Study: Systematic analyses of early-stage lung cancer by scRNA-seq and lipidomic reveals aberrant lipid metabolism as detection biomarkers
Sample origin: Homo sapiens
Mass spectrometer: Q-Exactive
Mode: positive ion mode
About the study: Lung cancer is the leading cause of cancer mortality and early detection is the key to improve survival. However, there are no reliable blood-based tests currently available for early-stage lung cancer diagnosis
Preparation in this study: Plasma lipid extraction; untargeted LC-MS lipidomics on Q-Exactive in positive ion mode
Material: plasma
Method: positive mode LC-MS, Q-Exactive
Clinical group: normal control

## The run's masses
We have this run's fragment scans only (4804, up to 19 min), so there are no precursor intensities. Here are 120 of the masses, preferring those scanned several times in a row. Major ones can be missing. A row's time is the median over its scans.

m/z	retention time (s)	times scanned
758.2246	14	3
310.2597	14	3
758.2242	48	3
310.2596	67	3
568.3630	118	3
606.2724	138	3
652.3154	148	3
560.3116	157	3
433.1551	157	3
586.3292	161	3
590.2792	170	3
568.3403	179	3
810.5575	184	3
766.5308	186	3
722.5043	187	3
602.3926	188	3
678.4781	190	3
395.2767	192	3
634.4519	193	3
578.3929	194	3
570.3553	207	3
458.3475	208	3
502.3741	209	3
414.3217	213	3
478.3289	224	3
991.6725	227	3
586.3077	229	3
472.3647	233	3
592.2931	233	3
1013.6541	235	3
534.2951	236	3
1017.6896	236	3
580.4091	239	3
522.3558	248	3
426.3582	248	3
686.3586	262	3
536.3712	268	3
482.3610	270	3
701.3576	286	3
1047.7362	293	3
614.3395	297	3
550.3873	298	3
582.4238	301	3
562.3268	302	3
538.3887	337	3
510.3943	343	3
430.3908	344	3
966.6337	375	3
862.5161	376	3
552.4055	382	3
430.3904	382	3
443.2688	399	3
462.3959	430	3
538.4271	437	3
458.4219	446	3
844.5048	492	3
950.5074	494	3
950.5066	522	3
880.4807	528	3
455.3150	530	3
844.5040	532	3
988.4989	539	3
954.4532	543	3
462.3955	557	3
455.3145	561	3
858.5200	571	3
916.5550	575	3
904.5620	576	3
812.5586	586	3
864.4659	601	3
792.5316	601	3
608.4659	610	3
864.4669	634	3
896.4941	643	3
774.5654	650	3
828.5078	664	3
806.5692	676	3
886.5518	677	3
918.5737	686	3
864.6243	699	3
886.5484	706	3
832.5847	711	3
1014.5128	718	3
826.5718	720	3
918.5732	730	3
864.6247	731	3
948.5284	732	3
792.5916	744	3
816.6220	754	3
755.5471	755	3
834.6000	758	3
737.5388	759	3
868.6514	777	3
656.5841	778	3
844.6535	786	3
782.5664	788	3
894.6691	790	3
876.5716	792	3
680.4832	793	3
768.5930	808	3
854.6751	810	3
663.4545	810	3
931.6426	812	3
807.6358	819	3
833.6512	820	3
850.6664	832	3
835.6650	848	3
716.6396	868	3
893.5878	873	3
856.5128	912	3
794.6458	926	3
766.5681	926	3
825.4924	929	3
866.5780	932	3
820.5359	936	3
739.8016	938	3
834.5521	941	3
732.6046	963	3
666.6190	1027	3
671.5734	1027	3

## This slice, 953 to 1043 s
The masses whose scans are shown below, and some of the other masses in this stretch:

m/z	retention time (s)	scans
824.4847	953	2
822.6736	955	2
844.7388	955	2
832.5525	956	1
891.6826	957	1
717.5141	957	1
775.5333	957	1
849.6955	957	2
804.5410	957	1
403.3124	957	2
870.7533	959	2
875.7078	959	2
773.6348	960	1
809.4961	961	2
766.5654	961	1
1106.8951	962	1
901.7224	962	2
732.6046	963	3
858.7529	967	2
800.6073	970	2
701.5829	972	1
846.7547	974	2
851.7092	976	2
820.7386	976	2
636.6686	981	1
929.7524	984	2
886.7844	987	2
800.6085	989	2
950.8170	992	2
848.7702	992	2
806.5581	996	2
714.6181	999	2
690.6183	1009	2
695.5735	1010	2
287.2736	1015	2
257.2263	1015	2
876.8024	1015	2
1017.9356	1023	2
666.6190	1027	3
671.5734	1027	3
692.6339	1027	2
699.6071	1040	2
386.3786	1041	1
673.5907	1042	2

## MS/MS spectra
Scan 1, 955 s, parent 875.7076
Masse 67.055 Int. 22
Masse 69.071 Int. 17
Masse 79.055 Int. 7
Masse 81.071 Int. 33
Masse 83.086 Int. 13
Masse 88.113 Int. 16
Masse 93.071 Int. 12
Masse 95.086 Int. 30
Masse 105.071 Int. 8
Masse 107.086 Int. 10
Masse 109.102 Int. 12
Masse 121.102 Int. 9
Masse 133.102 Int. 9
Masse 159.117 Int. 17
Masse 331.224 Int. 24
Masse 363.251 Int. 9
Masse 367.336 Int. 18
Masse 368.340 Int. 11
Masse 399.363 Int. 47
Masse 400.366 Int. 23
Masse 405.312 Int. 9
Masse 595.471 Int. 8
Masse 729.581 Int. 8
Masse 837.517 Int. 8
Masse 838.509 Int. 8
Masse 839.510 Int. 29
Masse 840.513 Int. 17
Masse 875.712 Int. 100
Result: Tentative composition C55H96NaO6+.
Peak assignments: 67.055 = C5H7+; 69.071 = C5H9+; 79.055 = C6H7+; 81.071 = C6H9+; 83.086 = C6H11+; 93.071 = C7H9+; 95.086 = C7H11+; 105.071 = C8H9+; 107.086 = C8H11+; 109.102 = C8H13+; 121.102 = C9H13+; 133.102 = C10H13+; 159.117 = C12H15+; 331.224 = C19H32NaO3+; 363.251 = C20H36NaO4+; 405.312 = C27H42NaO+; 729.581 = C47H78NaO4+; 875.712 = precursor

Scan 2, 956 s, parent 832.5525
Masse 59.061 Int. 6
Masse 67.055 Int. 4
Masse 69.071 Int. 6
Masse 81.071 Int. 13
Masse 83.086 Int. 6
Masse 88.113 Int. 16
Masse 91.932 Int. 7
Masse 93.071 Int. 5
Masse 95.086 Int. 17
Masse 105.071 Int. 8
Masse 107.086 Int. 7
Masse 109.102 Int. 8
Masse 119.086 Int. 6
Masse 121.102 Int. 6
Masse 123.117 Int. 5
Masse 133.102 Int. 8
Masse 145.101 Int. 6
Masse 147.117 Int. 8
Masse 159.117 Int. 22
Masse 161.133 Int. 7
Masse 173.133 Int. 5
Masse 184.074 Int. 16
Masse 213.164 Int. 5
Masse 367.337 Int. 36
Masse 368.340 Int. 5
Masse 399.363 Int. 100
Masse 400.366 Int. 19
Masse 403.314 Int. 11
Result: Low-mass fragments fit 109.102 C8H13+, 107.086 C8H11+, 105.071 C8H9+, 95.086 C7H11+, 93.071 C7H9+, 88.113 C5H14N+, 83.086 C6H11+, 81.071 C6H9+, 69.071 C5H9+, 59.061 C2H7N2+.

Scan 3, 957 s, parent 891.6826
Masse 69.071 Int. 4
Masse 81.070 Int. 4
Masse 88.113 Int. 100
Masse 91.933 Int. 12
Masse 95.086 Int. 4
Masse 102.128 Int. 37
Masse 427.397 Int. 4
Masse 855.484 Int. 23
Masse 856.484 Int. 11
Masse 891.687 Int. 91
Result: Tentative composition C53H97KNaO6+. Another ion of the same compound would help confirm this. Some main peaks are unassigned, so the spectrum may be mixed.

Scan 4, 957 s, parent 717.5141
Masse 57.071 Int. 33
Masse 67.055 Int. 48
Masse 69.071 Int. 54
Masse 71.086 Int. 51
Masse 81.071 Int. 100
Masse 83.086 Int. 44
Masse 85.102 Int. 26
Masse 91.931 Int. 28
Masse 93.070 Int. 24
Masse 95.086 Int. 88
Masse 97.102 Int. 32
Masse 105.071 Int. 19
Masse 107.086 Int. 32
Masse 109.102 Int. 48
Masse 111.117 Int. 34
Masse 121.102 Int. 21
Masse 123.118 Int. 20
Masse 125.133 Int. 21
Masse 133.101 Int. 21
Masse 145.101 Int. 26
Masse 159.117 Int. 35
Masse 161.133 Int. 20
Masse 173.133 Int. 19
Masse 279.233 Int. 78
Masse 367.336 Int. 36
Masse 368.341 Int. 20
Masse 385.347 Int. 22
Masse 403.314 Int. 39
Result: Low-mass fragments fit 125.133 C9H17+, 123.118 C9H15+, 111.117 C8H15+, 107.086 C8H11+, 105.071 C8H9+, 97.102 C7H13+, 95.086 C7H11+, 93.070 C7H9+, 85.102 C6H13+, 83.086 C6H11+, 81.071 C6H9+, 71.086 C5H11+, 69.071 C5H9+, 67.055 C5H7+, 57.071 C4H9+.

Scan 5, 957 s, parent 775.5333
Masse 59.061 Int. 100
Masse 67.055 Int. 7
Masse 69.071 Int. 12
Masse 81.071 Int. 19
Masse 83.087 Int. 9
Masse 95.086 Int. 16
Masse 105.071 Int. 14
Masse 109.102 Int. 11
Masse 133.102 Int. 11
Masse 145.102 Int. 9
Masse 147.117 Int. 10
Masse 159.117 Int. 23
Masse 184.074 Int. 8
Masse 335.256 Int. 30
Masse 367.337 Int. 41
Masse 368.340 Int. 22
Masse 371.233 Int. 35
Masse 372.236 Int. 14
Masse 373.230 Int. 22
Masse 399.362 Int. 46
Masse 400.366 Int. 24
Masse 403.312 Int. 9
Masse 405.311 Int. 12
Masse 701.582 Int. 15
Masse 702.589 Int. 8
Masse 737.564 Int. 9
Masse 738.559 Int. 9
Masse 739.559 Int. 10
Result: Neutral losses: HCl to 739.559. Low-mass fragments fit 109.102 C8H13+, 105.071 C8H9+, 95.086 C7H11+, 83.087 C6H11+, 81.071 C6H9+, 69.071 C5H9+, 67.055 C5H7+, 59.061 C2H7N2+.

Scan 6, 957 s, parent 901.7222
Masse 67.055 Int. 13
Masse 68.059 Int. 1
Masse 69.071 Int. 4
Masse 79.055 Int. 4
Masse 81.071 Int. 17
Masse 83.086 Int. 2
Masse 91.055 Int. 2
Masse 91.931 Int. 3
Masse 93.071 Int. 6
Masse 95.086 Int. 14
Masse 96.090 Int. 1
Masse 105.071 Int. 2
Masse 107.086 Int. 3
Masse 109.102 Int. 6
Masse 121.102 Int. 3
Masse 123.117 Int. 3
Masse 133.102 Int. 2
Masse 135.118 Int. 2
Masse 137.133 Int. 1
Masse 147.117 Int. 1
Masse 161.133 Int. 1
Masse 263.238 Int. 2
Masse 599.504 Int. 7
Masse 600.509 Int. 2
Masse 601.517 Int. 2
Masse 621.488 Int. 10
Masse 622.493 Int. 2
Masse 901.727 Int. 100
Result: Tentative composition C57H98NaO6+.
Peak assignments: 67.055 = C5H7+; 69.071 = C5H9+; 79.055 = C6H7+; 81.071 = C6H9+; 83.086 = C6H11+; 91.055 = C7H7+; 93.071 = C7H9+; 95.086 = C7H11+; 105.071 = C8H9+; 107.086 = C8H11+; 109.102 = C8H13+; 121.102 = C9H13+; 123.117 = C9H15+; 133.102 = C10H13+; 135.118 = C10H15+; 137.133 = C10H17+; 147.117 = C11H15+; 161.133 = C12H17+; 901.727 = precursor

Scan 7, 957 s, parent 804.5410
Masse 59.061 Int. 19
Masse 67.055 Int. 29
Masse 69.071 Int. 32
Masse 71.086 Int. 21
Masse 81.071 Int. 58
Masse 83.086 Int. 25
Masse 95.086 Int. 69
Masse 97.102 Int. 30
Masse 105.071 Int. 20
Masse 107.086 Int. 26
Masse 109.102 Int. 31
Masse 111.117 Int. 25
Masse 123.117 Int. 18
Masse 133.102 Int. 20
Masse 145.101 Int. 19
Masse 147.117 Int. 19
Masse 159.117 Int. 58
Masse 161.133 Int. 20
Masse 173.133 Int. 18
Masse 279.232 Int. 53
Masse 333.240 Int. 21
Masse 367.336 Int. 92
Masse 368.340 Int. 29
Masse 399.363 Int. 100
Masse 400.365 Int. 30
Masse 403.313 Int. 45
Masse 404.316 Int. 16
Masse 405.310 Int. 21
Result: Low-mass fragments fit 111.117 C8H15+, 107.086 C8H11+, 105.071 C8H9+, 97.102 C7H13+, 95.086 C7H11+, 83.086 C6H11+, 81.071 C6H9+, 71.086 C5H11+, 69.071 C5H9+, 67.055 C5H7+, 59.061 C2H7N2+.

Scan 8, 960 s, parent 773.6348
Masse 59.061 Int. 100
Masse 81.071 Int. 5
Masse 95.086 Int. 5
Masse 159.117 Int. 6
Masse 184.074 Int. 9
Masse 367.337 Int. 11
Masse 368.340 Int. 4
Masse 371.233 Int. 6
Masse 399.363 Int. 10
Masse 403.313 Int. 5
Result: Low-mass fragments fit 95.086 C7H11+, 81.071 C6H9+, 59.061 C2H7N2+.

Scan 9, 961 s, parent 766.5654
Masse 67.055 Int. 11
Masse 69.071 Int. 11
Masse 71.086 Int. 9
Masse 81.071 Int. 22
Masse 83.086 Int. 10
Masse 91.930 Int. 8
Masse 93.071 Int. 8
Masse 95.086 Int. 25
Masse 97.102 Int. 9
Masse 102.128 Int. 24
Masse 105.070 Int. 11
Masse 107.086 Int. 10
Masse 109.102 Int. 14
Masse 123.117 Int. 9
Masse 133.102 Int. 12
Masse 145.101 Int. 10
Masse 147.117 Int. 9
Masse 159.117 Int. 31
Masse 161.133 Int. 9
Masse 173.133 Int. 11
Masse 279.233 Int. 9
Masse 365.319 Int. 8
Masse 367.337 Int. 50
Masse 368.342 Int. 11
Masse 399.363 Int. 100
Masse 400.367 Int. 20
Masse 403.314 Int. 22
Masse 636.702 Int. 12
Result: Low-mass fragments fit 107.086 C8H11+, 102.128 C6H16N+, 97.102 C7H13+, 95.086 C7H11+, 93.071 C7H9+, 83.086 C6H11+, 81.071 C6H9+, 71.086 C5H11+, 69.071 C5H9+, 67.055 C5H7+.

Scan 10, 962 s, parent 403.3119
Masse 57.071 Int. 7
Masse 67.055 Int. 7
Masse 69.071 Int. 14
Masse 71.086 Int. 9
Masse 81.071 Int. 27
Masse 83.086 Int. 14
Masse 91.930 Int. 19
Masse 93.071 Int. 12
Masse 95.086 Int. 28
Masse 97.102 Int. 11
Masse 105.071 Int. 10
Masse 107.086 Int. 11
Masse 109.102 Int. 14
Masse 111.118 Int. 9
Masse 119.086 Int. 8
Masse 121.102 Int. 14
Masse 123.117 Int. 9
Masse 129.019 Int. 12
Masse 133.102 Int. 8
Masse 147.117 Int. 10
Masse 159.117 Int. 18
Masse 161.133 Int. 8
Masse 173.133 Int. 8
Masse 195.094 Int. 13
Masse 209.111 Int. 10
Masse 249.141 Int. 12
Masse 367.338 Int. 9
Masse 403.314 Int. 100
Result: Neutral losses: HCl to 367.338. Low-mass fragments fit 119.086 C9H11+, 111.118 C8H15+, 109.102 C8H13+, 107.086 C8H11+, 105.071 C8H9+, 97.102 C7H13+, 95.086 C7H11+, 93.071 C7H9+, 83.086 C6H11+, 81.071 C6H9+, 71.086 C5H11+, 69.071 C5H9+, 67.055 C5H7+, 57.071 C4H9+.

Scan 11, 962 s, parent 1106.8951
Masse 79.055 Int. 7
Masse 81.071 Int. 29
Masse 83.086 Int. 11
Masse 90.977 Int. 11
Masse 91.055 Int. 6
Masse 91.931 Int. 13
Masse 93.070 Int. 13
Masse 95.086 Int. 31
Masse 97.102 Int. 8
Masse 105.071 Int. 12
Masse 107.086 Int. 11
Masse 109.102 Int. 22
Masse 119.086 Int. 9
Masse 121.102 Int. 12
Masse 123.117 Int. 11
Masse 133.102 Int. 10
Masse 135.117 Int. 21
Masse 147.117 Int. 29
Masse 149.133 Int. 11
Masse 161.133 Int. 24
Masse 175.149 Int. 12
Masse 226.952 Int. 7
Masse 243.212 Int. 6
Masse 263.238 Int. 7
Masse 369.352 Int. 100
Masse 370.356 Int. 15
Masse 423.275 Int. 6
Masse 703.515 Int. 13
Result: Low-mass fragments fit 121.102 C9H13+, 109.102 C8H13+, 107.086 C8H11+, 105.071 C8H9+, 97.102 C7H13+, 95.086 C7H11+, 93.070 C7H9+, 91.055 C7H7+, 83.086 C6H11+, 81.071 C6H9+, 79.055 C6H7+.

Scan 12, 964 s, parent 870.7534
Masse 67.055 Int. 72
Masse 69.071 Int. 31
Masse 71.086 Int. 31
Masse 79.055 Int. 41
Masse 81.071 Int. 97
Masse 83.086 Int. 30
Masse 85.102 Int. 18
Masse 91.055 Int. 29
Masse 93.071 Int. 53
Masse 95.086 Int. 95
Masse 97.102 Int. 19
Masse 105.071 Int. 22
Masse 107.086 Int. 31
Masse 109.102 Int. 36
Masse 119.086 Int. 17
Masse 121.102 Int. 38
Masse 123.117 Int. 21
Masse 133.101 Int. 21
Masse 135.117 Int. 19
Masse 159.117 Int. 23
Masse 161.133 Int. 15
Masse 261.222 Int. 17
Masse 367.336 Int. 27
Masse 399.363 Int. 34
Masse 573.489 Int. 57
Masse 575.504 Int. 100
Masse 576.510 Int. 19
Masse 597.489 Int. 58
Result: Lipid: TG 52:5 (C55H96O6, [M+NH4]+).
Peak assignments: 67.055 = C5H7+; 69.071 = C5H9+; 71.086 = C5H11+; 79.055 = C6H7+; 81.071 = C6H9+; 83.086 = C6H11+; 85.102 = C6H13+; 91.055 = C7H7+; 93.071 = C7H9+; 95.086 = C7H11+; 97.102 = C7H13+; 105.071 = C8H9+; 107.086 = C8H11+; 109.102 = C8H13+; 119.086 = C9H11+; 121.102 = C9H13+; 123.117 = C9H15+; 133.101 = C10H13+; 135.117 = C10H15+; 159.117 = C12H15+; 161.133 = C12H17+; 261.222 = C18H29O+; 367.336 = C27H43+; 399.363 = C28H47O+; 573.489 = C37H65O4+; 575.504 = C37H67O4+; 597.489 = C39H65O4+

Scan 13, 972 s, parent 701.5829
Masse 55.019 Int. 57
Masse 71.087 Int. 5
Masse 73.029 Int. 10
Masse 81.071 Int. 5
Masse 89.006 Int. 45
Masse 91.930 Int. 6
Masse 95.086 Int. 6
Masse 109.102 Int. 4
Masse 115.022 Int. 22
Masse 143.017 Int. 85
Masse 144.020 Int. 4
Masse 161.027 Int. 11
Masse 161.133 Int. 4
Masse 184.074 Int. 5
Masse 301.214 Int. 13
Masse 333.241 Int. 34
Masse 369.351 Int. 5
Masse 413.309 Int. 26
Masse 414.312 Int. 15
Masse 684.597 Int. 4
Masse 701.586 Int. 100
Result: Tentative composition C46H78NaO3+. Another ion of the same compound would help confirm this.

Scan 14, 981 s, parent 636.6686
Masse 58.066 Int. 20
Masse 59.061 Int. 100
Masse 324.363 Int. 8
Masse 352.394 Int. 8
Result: Low-mass fragments fit 59.061 C2H7N2+, 58.066 C3H8N+.

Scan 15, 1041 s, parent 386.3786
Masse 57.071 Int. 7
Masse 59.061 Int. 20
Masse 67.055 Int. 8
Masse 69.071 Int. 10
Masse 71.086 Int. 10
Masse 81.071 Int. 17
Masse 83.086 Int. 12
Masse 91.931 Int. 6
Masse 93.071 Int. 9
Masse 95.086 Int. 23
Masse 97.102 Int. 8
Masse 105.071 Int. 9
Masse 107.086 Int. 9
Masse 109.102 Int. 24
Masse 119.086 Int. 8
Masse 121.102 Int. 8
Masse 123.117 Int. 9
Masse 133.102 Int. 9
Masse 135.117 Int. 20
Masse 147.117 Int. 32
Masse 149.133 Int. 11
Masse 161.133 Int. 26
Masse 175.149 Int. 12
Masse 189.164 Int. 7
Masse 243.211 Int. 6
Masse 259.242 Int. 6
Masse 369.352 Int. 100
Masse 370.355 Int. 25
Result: The ion is C27H48N+. Likely class: Steroids and steroid derivatives.
Peak assignments: 57.071 = C4H9+; 67.055 = C5H7+; 69.071 = C5H9+; 71.086 = C5H11+; 81.071 = C6H9+; 83.086 = C6H11+; 93.071 = C7H9+; 95.086 = C7H11+; 97.102 = C7H13+; 105.071 = C8H9+; 107.086 = C8H11+; 109.102 = C8H13+; 119.086 = C9H11+; 121.102 = C9H13+; 123.117 = C9H15+; 133.102 = C10H13+; 135.117 = C10H15+; 147.117 = C11H15+; 149.133 = C11H17+; 161.133 = C12H17+; 175.149 = C13H19+; 189.164 = C14H21+; 243.211 = C18H27+; 259.242 = C19H31+; 369.352 = C27H45+ loss of NH3

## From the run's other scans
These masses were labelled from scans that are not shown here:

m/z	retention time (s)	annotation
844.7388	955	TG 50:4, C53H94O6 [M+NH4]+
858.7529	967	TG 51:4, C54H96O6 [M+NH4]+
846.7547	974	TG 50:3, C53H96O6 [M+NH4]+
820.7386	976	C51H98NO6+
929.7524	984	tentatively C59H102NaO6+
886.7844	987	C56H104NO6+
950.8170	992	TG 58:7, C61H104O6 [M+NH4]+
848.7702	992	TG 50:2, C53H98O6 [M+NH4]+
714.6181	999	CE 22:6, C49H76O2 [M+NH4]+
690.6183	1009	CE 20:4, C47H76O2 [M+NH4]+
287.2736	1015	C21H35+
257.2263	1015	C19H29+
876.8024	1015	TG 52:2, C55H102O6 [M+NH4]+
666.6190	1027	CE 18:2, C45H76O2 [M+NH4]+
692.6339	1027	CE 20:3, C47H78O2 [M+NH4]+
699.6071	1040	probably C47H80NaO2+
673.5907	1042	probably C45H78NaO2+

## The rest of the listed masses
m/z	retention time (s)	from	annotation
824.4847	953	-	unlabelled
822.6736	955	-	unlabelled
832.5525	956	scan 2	unlabelled
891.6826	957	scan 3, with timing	tentatively C53H97KNaO6+ (the spectrum may be mixed), though it may just be [M+K]+ of the molecule that gives 870.7533 (TG 52:5)
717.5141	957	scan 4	unlabelled
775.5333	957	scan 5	unlabelled
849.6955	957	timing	probably [M+Na]+ of the molecule that gives 844.7388 (TG 50:4)
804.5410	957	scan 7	unlabelled
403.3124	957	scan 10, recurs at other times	unlabelled (perhaps background, or a peak's tail)
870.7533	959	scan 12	TG 52:5, C55H96O6 [M+NH4]+
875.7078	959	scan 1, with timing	probably [M+Na]+ of the molecule that gives 870.7533 (TG 52:5)
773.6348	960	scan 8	unlabelled
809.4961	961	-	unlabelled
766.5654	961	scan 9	unlabelled
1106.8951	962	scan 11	unlabelled
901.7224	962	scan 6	tentatively C57H98NaO6+
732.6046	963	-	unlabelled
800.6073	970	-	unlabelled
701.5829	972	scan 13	tentatively C46H78NaO3+
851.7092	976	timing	probably [M+Na]+ of the molecule that gives 846.7547 (TG 50:3)
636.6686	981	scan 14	unlabelled
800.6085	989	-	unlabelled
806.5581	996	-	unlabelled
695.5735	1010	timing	probably [M+Na]+ of the molecule that gives 690.6183 (CE 20:4)
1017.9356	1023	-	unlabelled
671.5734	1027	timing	probably [M+Na]+ of the molecule that gives 666.6190 (CE 18:2)
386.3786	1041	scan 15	C27H48N+

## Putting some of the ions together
- At 955 s, 2 masses probably come from one molecule, TG 50:4 (C53H94O6): 844.7388 [M+NH4]+ and 849.6955 [M+Na]+.
- At 959 s, 2 masses probably come from one molecule, TG 52:5 (C55H96O6): 870.7533 [M+NH4]+ and 875.7078 [M+Na]+.
- At 974 s, 2 masses probably come from one molecule, TG 50:3 (C53H96O6): 846.7547 [M+NH4]+ and 851.7092 [M+Na]+.
- At 1009 s, 2 masses probably come from one molecule, CE 20:4 (C47H76O2): 690.6183 [M+NH4]+ and 695.5735 [M+Na]+.
- At 1027 s, 2 masses probably come from one molecule, CE 18:2 (C45H76O2): 666.6190 [M+NH4]+ and 671.5734 [M+Na]+.